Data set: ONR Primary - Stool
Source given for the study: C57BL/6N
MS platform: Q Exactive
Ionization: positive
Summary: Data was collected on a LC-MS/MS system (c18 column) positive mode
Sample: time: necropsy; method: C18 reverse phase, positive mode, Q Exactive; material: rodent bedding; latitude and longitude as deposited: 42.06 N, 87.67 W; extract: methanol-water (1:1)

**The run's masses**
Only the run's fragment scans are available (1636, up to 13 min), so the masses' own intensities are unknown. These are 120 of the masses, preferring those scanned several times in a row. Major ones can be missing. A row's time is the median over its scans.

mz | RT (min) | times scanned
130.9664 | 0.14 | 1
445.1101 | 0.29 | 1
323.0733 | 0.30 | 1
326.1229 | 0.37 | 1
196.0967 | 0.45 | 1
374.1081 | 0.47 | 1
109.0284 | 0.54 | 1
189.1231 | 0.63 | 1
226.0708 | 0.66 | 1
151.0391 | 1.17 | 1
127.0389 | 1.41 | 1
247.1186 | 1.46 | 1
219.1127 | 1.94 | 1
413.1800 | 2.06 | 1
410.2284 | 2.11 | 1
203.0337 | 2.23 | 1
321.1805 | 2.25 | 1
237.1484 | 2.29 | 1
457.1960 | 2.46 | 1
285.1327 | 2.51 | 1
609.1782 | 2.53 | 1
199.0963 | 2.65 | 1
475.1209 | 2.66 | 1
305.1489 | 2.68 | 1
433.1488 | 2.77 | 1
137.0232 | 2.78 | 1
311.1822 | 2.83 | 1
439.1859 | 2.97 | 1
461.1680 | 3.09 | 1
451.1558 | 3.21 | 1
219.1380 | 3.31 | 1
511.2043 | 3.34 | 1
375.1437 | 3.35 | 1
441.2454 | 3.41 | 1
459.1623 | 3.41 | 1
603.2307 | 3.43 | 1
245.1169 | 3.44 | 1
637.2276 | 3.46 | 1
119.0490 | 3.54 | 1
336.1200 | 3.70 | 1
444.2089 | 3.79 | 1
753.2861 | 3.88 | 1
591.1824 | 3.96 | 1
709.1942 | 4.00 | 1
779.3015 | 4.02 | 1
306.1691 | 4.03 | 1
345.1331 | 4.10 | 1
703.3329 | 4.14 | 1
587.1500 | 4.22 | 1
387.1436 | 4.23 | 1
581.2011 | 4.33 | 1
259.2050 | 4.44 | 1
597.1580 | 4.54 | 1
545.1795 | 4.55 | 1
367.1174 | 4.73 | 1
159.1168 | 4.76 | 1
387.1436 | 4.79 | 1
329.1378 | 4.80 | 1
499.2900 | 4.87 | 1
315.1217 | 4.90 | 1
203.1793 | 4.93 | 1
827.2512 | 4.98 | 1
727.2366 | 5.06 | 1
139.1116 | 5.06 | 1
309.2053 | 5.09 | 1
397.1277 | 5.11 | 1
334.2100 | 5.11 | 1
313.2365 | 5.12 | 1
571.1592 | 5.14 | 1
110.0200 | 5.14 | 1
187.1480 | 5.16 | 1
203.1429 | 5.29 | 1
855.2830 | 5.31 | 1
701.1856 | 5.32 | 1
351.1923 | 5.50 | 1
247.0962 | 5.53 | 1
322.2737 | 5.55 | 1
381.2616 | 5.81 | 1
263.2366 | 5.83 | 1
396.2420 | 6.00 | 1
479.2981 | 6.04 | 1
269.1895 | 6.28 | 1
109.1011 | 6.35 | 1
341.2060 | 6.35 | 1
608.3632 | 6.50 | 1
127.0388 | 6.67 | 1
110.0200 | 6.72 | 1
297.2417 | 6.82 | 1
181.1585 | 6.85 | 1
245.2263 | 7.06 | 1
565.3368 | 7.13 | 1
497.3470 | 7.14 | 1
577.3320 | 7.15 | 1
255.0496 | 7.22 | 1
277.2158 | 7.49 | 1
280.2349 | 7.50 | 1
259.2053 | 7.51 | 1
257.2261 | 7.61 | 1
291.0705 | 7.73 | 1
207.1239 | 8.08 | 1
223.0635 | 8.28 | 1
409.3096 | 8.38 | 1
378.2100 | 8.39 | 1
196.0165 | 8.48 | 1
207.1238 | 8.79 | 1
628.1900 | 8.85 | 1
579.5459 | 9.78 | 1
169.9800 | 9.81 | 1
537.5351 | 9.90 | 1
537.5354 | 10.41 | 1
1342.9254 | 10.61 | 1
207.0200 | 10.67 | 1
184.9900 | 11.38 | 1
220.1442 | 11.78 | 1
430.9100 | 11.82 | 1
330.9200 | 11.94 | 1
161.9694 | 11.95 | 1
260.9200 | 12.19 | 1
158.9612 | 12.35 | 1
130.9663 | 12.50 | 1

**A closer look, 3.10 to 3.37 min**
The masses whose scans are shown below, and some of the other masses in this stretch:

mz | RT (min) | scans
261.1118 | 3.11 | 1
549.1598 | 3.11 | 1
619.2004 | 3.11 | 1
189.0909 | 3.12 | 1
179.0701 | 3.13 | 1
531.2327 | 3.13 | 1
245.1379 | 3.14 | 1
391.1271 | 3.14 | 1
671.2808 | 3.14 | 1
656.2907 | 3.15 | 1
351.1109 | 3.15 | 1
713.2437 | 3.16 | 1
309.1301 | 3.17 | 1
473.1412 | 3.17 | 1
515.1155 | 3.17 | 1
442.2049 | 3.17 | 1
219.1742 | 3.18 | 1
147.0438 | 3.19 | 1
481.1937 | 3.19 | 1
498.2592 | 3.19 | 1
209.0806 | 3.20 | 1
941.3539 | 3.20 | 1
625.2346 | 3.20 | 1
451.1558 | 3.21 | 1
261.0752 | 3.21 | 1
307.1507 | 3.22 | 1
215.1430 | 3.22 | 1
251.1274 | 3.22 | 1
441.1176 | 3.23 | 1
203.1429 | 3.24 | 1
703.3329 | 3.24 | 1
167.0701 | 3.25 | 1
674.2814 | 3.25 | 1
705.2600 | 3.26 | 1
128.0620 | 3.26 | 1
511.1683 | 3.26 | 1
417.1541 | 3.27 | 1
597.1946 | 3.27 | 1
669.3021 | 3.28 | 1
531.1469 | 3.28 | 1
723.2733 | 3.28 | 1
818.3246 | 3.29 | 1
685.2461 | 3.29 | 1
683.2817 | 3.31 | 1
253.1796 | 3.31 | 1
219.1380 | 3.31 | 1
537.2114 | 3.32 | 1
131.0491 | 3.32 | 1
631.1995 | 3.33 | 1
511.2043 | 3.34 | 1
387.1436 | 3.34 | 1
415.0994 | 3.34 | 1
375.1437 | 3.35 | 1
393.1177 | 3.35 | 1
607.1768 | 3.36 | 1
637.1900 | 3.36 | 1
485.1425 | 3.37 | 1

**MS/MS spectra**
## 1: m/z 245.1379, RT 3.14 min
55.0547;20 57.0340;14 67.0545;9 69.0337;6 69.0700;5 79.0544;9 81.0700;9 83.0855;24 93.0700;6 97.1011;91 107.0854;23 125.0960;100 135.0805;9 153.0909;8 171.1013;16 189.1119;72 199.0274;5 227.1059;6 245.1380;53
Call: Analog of Diethyl 2-methyl-3-oxosuccinate (CCOC(=O)C(=O)C(C)C(=O)OCC); mass difference +42.0470, +C3H6. Ion C12H21O5+, neutral C12H20O5. Treat the relationship as a lead only.
Annotated peaks:
55.0547 C4H7+
57.0340 C3H5O+
67.0545 C5H7+
69.0337 C4H5O+
69.0700 C5H9+
79.0544 C6H7+
81.0700 C6H9+
83.0855 C6H11+
93.0700 C7H9+
97.1011 C7H13+
107.0854 C8H11+
125.0960 C8H13O+
135.0805 C9H11O+
153.0909 C9H13O2+ loss of C3H8O3
171.1013 C9H15O3+ loss of C3H6O2
189.1119 C9H17O4+ loss of C3H4O
245.1380 C12H21O5+ (precursor)

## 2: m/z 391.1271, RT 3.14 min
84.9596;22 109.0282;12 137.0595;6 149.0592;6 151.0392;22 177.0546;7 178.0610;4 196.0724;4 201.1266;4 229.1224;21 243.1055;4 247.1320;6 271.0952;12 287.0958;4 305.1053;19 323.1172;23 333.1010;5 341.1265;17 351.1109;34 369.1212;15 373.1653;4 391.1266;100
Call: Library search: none. Formula: undetermined. By mass alone: 109.0282 C6H5O2+.

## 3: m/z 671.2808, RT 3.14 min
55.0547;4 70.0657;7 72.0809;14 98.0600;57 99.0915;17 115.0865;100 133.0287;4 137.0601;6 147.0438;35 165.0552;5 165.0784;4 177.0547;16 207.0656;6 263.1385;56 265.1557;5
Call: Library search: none. Formula candidates: C34H43N2O12+, score 0.10. By mass alone: 137.0601 C8H9O2+, 115.0865 C5H11N2O+, 99.0915 C5H11N2+, 98.0600 C5H8NO+, 72.0809 C4H10N+, 70.0657 C4H8N+.

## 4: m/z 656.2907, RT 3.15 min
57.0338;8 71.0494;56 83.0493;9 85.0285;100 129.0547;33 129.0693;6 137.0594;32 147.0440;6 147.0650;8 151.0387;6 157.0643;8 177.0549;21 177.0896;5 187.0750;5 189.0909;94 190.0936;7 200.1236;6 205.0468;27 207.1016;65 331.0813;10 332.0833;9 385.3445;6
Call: Likely formula C31H42O14 ([M+NH4]+, ion C31H46NO14+).
Annotated peaks:
57.0338 C3H5O+
71.0494 C4H7O+
83.0493 C5H7O+
85.0285 C4H5O2+
129.0547 C6H9O3+
129.0693 C10H9+
137.0594 C8H9O2+
147.0440 C9H7O2+
147.0650 C6H11O4+
151.0387 C8H7O3+
157.0643 C11H9O+
177.0549 C10H9O3+
187.0750 C12H11O2+
189.0909 C12H13O2+
207.1016 C12H15O3+
331.0813 C17H15O7+

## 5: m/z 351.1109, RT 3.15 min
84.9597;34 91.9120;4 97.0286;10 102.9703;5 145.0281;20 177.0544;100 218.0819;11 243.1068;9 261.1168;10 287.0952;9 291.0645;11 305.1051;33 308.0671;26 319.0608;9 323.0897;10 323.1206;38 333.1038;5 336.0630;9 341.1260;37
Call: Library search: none. Formula: undetermined. Losses from the precursor: CH2O2 to 305.1051. By mass alone: 97.0286 C5H5O2+.

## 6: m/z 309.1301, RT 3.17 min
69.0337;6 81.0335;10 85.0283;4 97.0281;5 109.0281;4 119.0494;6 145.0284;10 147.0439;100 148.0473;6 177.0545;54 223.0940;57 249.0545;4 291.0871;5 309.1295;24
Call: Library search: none. Formula: undetermined. By mass alone: 97.0281 C5H5O2+, 81.0335 C5H5O+, 69.0337 C4H5O+.

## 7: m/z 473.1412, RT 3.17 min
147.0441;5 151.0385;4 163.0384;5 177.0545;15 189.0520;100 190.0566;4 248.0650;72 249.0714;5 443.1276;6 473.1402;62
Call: Ion formula probably C22H26NaO10+.
Annotated peaks:
147.0441 C9H7O2+
151.0385 C8H7O3+
163.0384 C9H7O3+
177.0545 C10H9O3+
189.0520 C9H10NaO3+
248.0650 C11H13NaO5+•
473.1402 C22H26NaO10+ (precursor)

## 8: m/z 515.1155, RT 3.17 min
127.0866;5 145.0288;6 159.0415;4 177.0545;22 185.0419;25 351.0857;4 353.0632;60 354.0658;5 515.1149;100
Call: Likely formula C23H24O12 ([M+Na]+, ion C23H24NaO12+).
Annotated peaks:
145.0288 C9H5O2+
159.0415 C8H8NaO2+
177.0545 C10H9O3+
185.0419 C6H10NaO5+
351.0857 C20H15O6+
353.0632 C17H14NaO7+
515.1149 C23H24NaO12+ (precursor)

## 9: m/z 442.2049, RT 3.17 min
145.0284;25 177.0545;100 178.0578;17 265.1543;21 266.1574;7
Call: [M+H]+ of C24H28N2O6, probably Diferuloyl putrescine, COc1cc(C=CC(=O)NCCCCNC(=O)C=Cc2ccc(O)c(OC)c2)ccc1O. Class: Cinnamic acids and derivatives. What was isolated is the M+1 isotope of that ion.

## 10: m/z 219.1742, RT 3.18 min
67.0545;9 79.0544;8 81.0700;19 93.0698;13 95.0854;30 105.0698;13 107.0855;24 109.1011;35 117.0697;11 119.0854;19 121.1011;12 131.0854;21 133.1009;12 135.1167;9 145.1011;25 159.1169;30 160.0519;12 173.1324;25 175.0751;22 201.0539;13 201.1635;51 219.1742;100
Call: Ion formula C15H23O+; adduct and structure open.
Annotated peaks:
67.0545 C5H7+
79.0544 C6H7+
81.0700 C6H9+
93.0698 C7H9+
95.0854 C7H11+
105.0698 C8H9+
107.0855 C8H11+
109.1011 C8H13+
117.0697 C9H9+
119.0854 C9H11+
121.1011 C9H13+ loss of C6H10O
131.0854 C10H11+ loss of C5H12O
133.1009 C10H13+ loss of C5H10O
135.1167 C10H15+ loss of C5H8O
145.1011 C11H13+ loss of C4H10O
159.1169 C12H15+ loss of C3H8O
173.1324 C13H17+ loss of C2H6O
201.1635 C15H21+ loss of H2O
219.1742 C15H23O+ (precursor)

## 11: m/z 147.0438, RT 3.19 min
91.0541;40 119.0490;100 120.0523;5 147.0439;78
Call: Ion formula C9H7O2+; adduct and structure open. May be an in-source fragment.
Annotated peaks:
91.0541 C7H7+ loss of C2O2
119.0490 C8H7O+ loss of CO
147.0439 C9H7O2+ (precursor)

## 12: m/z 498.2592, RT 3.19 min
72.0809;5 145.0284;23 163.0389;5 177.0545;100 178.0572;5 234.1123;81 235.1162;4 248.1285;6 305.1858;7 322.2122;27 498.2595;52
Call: Putatively Di-feruloyl-spermidine (C27H35N3O6, [M+H]+): COc1cc(C=CC(=O)NCCCCNCCCNC(=O)C=Cc2ccc(O)c(OC)c2)ccc1O No standard was run, so an isomer is possible. (Phenols).
Annotated peaks:
145.0284 C9H5O2+
177.0545 C10H9O3+ feruloyl acylium
234.1123 C13H16NO3+ from *CCCNC(=O)C=Cc1ccc(O)c(OC)c1
305.1858 C17H25N2O3+
322.2122 C17H28N3O3+
498.2595 C27H36N3O6+ (precursor)

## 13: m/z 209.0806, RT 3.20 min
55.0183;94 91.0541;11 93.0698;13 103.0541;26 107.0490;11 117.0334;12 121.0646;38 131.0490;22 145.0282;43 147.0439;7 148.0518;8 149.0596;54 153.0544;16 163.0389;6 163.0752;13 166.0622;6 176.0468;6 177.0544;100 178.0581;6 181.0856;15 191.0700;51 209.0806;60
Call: Sinapaldehyde, C11H12O4, [M+H]+, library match (level 2). SMILES COc1cc(C=CC=O)cc(OC)c1O. (Benzenoids / Phenols).
Annotated peaks:
55.0183 C3H3O+
91.0541 C7H7+ benzyl/tropylium
93.0698 C7H9+
103.0541 C8H7+
107.0490 C7H7O+
117.0334 C8H5O+ loss of C3H8O3
121.0646 C8H9O+ loss of C3H4O3
131.0490 C9H7O+ loss of C2H6O3
145.0282 C9H5O2+
147.0439 C9H7O2+ coumaroyl acylium
149.0596 C9H9O2+ loss of C2H4O2
153.0544 C8H9O3+ from *c1cc(OC)c(O)c(OC)c1
177.0544 C10H9O3+ feruloyl acylium
191.0700 C11H11O3+ loss of H2O
209.0806 C11H13O4+ (precursor)

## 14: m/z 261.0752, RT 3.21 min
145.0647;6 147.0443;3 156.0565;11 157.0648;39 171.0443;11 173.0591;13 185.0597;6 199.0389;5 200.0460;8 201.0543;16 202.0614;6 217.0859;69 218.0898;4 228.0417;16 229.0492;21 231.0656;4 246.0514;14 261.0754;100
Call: Likely formula C14H12O5 ([M+H]+, ion C14H13O5+).
Annotated peaks:
145.0647 C10H9O+
147.0443 C9H7O2+
156.0565 C11H8O+•
157.0648 C11H9O+
171.0443 C11H7O2+ loss of C3H6O3
173.0591 C11H9O2+ loss of C3H4O3
185.0597 C12H9O2+ loss of C2H4O3
199.0389 C12H7O3+ loss of C2H6O2
200.0460 C12H8O3+•
201.0543 C12H9O3+ loss of C2H4O2
217.0859 C13H13O3+ loss of CO2
228.0417 C13H8O4+•
229.0492 C13H9O4+ loss of CH4O
231.0656 C13H11O4+ loss of CH2O
246.0514 C13H10O5+•
261.0754 C14H13O5+ (precursor)
Candidates for C14H12O5 [M+H]+, with the chance of each:
COc1cc2cc3c(cc2c(OC)c1O)COC3=O: 0.14
other: 0.86

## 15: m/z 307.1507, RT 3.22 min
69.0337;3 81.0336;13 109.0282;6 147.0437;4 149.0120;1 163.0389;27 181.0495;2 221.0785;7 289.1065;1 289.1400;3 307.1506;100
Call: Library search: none. Formula: undetermined. Losses from the precursor: H2O to 289.1400. By mass alone: 109.0282 C6H5O2+, 81.0336 C5H5O+, 69.0337 C4H5O+.

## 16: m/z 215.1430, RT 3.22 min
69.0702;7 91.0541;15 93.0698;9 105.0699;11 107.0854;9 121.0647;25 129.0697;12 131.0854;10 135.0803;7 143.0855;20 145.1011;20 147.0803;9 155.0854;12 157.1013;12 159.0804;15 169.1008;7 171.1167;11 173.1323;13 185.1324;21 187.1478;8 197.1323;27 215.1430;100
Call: Ion formula C15H19O+; adduct and structure open. Class: Prenol lipids.
Annotated peaks:
69.0702 C5H9+
91.0541 C7H7+
93.0698 C7H9+
105.0699 C8H9+
107.0854 C8H11+
121.0647 C8H9O+ loss of C7H10
129.0697 C10H9+ loss of C5H10O
131.0854 C10H11+ loss of C5H8O
135.0803 C9H11O+ loss of C6H8
143.0855 C11H11+ loss of C4H8O
145.1011 C11H13+ loss of C4H6O
147.0803 C10H11O+ loss of C5H8
155.0854 C12H11+ loss of C3H8O
157.1013 C12H13+ loss of C3H6O
159.0804 C11H11O+ loss of C4H8
169.1008 C13H13+ loss of C2H6O
171.1167 C13H15+ loss of C2H4O
173.1323 C13H17+ loss of C2H2O
185.1324 C14H17+ loss of CH2O
187.1478 C14H19+ loss of CO
197.1323 C15H17+ loss of H2O
215.1430 C15H19O+ (precursor)

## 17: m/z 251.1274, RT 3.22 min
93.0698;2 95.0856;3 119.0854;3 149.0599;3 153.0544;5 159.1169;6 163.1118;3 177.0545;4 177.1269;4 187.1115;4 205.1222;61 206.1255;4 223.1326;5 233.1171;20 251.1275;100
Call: Likely formula C14H18O4 ([M+H]+, ion C14H19O4+).
Annotated peaks:
93.0698 C7H9+
95.0856 C7H11+
119.0854 C9H11+
149.0599 C9H9O2+
153.0544 C8H9O3+ loss of C6H10O
159.1169 C12H15+ loss of C2H4O4
163.1118 C11H15O+ loss of C3H4O3
177.0545 C10H9O3+ loss of C4H10O
177.1269 C12H17O+ loss of C2H2O3
187.1115 C13H15O+ loss of CH2O2 + H2O
205.1222 C13H17O2+ loss of CH2O2
223.1326 C13H19O3+ loss of CO
233.1171 C14H17O3+ loss of H2O
251.1275 C14H19O4+ (precursor)
Candidates for C14H18O4 [M+H]+, with the chance of each:
Trolox, Cc1c(C)c2c(c(C)c1O)CCC(C)(C(=O)O)O2: 0.46
CC1(C)CC2(C)C(=O)OC3OC(=O)C4CCC1C342: 0.04
other: 0.50

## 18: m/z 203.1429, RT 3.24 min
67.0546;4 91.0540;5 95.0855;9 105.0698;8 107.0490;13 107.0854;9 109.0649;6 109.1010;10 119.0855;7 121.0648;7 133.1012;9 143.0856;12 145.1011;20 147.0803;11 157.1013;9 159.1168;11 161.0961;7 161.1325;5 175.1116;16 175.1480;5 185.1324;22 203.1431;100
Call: Ion formula C14H19O+; adduct and structure open.
Annotated peaks:
67.0546 C5H7+
91.0540 C7H7+
95.0855 C7H11+
105.0698 C8H9+ loss of C6H10O
107.0490 C7H7O+ loss of C7H12
107.0854 C8H11+ loss of C6H8O
109.0649 C7H9O+ loss of C7H10
109.1010 C8H13+ loss of C6H6O
119.0855 C9H11+ loss of C5H8O
121.0648 C8H9O+ loss of C6H10
133.1012 C10H13+ loss of C4H6O
143.0856 C11H11+ loss of C3H8O
145.1011 C11H13+ loss of C3H6O
147.0803 C10H11O+ loss of C4H8
157.1013 C12H13+ loss of C2H6O
159.1168 C12H15+ loss of C2H4O
161.0961 C11H13O+ loss of C3H6
161.1325 C12H17+ loss of C2H2O
175.1116 C12H15O+ loss of C2H4
175.1480 C13H19+ loss of CO
185.1324 C14H17+ loss of H2O
203.1431 C14H19O+ (precursor)

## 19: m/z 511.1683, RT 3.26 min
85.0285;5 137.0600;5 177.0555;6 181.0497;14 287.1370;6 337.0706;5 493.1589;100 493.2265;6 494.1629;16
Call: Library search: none. Formula: undetermined. Losses from the precursor: H2O to 493.1589. By mass alone: 85.0285 C4H5O2+.

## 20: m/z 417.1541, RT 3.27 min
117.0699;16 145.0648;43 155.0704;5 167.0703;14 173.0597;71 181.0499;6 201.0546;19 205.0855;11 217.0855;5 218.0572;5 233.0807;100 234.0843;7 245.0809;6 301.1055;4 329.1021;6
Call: Likely formula C22H24O8 ([M+H]+, ion C22H25O8+).
Annotated peaks:
117.0699 C9H9+
145.0648 C10H9O+
155.0704 C8H11O3+
167.0703 C9H11O3+
173.0597 C11H9O2+
181.0499 C9H9O4+
201.0546 C12H9O3+
205.0855 C12H13O3+
217.0855 C13H13O3+
233.0807 C13H13O4+
245.0809 C14H13O4+
329.1021 C18H17O6+ loss of C4H8O2

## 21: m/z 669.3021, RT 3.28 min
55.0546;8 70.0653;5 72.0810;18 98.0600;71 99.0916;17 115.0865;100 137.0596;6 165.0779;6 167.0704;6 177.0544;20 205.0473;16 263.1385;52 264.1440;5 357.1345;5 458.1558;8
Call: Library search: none. Formula: undetermined. By mass alone: 167.0704 C9H11O3+, 115.0865 C5H11N2O+, 99.0916 C5H11N2+, 98.0600 C5H8NO+, 72.0810 C4H10N+, 70.0653 C4H8N+, 55.0546 C4H7+.

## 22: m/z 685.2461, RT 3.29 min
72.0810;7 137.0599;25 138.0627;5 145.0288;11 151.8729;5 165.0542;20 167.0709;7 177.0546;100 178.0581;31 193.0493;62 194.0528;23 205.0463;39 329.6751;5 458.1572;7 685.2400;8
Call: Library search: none. Formula: undetermined. By mass alone: 137.0599 C8H9O2+, 72.0810 C4H10N+.

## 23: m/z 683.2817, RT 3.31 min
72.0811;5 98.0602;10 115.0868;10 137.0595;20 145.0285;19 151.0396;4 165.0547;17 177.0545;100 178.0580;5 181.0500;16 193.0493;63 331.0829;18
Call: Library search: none. Formula: undetermined. By mass alone: 115.0868 C5H11N2O+, 98.0602 C5H8NO+, 72.0811 C4H10N+.

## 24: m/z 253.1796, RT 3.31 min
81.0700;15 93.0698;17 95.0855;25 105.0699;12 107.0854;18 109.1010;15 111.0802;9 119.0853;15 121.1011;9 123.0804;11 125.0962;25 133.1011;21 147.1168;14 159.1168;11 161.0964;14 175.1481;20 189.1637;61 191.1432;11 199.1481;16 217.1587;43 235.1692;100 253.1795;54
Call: Likely formula C15H24O3 ([M+H]+, ion C15H25O3+).
Annotated peaks:
81.0700 C6H9+
93.0698 C7H9+
95.0855 C7H11+
105.0699 C8H9+
107.0854 C8H11+
109.1010 C8H13+
111.0802 C7H11O+
119.0853 C9H11+
121.1011 C9H13+
123.0804 C8H11O+
125.0962 C8H13O+
133.1011 C10H13+
147.1168 C11H15+
159.1168 C12H15+
175.1481 C13H19+ loss of C2H6O3
189.1637 C14H21+ loss of CH2O2 + H2O
191.1432 C13H19O+ loss of C2H6O2
199.1481 C15H19+ loss of 3 H2O
217.1587 C15H21O+ loss of 2 H2O
235.1692 C15H23O2+ loss of H2O
253.1795 C15H25O3+ (precursor)

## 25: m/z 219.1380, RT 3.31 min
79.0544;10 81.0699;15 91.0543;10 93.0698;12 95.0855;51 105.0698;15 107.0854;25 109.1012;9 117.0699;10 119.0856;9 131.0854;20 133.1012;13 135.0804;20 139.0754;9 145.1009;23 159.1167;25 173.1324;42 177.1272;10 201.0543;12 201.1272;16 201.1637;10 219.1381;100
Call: Ion formula C14H19O2+; adduct and structure open.
Annotated peaks:
79.0544 C6H7+
81.0699 C6H9+
91.0543 C7H7+
93.0698 C7H9+
95.0855 C7H11+
105.0698 C8H9+
107.0854 C8H11+
109.1012 C8H13+
117.0699 C9H9+
119.0856 C9H11+
131.0854 C10H11+ loss of C4H8O2
133.1012 C10H13+ loss of C4H6O2
135.0804 C9H11O+ loss of C5H8O
139.0754 C8H11O2+ loss of C6H8
145.1009 C11H13+ loss of C3H6O2
159.1167 C12H15+ loss of C2H4O2
173.1324 C13H17+ loss of CH2O2
177.1272 C12H17O+ loss of C2H2O
201.1272 C14H17O+ loss of H2O
219.1381 C14H19O2+ (precursor)

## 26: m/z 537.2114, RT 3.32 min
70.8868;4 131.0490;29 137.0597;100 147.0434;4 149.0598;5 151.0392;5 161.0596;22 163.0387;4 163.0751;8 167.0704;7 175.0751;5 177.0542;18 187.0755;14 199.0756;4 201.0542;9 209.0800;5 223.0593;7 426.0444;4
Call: Likely formula C30H32O9 ([M+H]+, ion C30H33O9+).
Annotated peaks:
131.0490 C9H7O+
137.0597 C8H9O2+
147.0434 C9H7O2+
149.0598 C9H9O2+
151.0392 C8H7O3+
161.0596 C10H9O2+
163.0387 C9H7O3+
163.0751 C10H11O2+
167.0704 C9H11O3+
175.0751 C11H11O2+
177.0542 C10H9O3+
187.0755 C12H11O2+
199.0756 C13H11O2+
201.0542 C12H9O3+
209.0800 C11H13O4+
223.0593 C11H11O5+

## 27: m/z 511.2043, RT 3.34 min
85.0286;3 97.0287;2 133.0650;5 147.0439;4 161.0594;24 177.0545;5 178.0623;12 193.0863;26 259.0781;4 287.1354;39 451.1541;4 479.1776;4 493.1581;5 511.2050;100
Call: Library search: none. Formula candidates: C25H32N2NaO8+, score 0.37. Losses from the precursor: CH4O to 479.1776. By mass alone: 97.0287 C5H5O2+, 85.0286 C4H5O2+.

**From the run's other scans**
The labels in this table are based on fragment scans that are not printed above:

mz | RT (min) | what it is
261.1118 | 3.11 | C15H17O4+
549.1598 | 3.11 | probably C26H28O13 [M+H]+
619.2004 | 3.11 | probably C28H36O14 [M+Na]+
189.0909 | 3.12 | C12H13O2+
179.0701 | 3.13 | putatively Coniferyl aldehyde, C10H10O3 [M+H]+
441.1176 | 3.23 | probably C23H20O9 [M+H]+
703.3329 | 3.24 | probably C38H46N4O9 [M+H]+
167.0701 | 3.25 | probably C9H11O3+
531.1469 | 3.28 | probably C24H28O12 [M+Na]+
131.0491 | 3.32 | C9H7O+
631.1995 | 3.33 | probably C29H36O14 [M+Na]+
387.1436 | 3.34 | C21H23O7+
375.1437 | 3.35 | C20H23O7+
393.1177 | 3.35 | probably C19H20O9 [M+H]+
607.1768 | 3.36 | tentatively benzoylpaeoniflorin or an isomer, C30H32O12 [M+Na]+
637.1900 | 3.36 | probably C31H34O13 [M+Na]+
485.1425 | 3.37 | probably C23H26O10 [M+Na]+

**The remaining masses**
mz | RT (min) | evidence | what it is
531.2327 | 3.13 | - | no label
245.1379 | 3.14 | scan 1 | C12H21O5+
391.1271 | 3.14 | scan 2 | no label
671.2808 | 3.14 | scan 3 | no label
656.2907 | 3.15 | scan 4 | probably C31H42O14 [M+NH4]+
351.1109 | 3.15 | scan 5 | no label
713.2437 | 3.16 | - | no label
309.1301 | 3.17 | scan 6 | no label
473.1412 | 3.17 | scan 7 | tentatively C22H26NaO10+
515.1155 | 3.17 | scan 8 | probably C23H24O12 [M+Na]+
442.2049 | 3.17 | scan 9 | perhaps an isotope peak of C24H29N2O6+
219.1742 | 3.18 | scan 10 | C15H23O+
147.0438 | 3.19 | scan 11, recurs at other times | C9H7O2+ (perhaps background, or a peak's tail)
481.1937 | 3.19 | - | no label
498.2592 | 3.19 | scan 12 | putatively Di-feruloyl-spermidine, C27H35N3O6 [M+H]+
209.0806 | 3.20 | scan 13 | putatively Sinapaldehyde, C11H12O4 [M+H]+
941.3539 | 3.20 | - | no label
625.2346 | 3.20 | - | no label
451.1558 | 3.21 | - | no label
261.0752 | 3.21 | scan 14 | probably C14H12O5 [M+H]+
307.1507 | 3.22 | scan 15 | no label
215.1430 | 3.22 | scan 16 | C15H19O+
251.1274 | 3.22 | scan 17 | probably C14H18O4 [M+H]+
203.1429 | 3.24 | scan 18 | C14H19O+
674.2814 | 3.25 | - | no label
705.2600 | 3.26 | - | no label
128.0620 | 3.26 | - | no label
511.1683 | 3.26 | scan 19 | no label
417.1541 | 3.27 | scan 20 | probably C22H24O8 [M+H]+
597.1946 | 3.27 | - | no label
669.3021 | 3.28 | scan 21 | no label
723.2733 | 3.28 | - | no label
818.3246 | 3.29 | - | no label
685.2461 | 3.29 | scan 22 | no label
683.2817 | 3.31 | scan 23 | no label
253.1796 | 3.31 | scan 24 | probably C15H24O3 [M+H]+
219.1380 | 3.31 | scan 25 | C14H19O2+
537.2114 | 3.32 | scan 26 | probably C30H32O9 [M+H]+
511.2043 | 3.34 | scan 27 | no label
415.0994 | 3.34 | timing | probably [M+Na]+ of the molecule that gives 393.1177 (C19H20O9)

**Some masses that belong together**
- At 3.35 min, 2 masses probably come from one molecule, C19H20O9: 393.1177 [M+H]+ and 415.0994 [M+Na]+.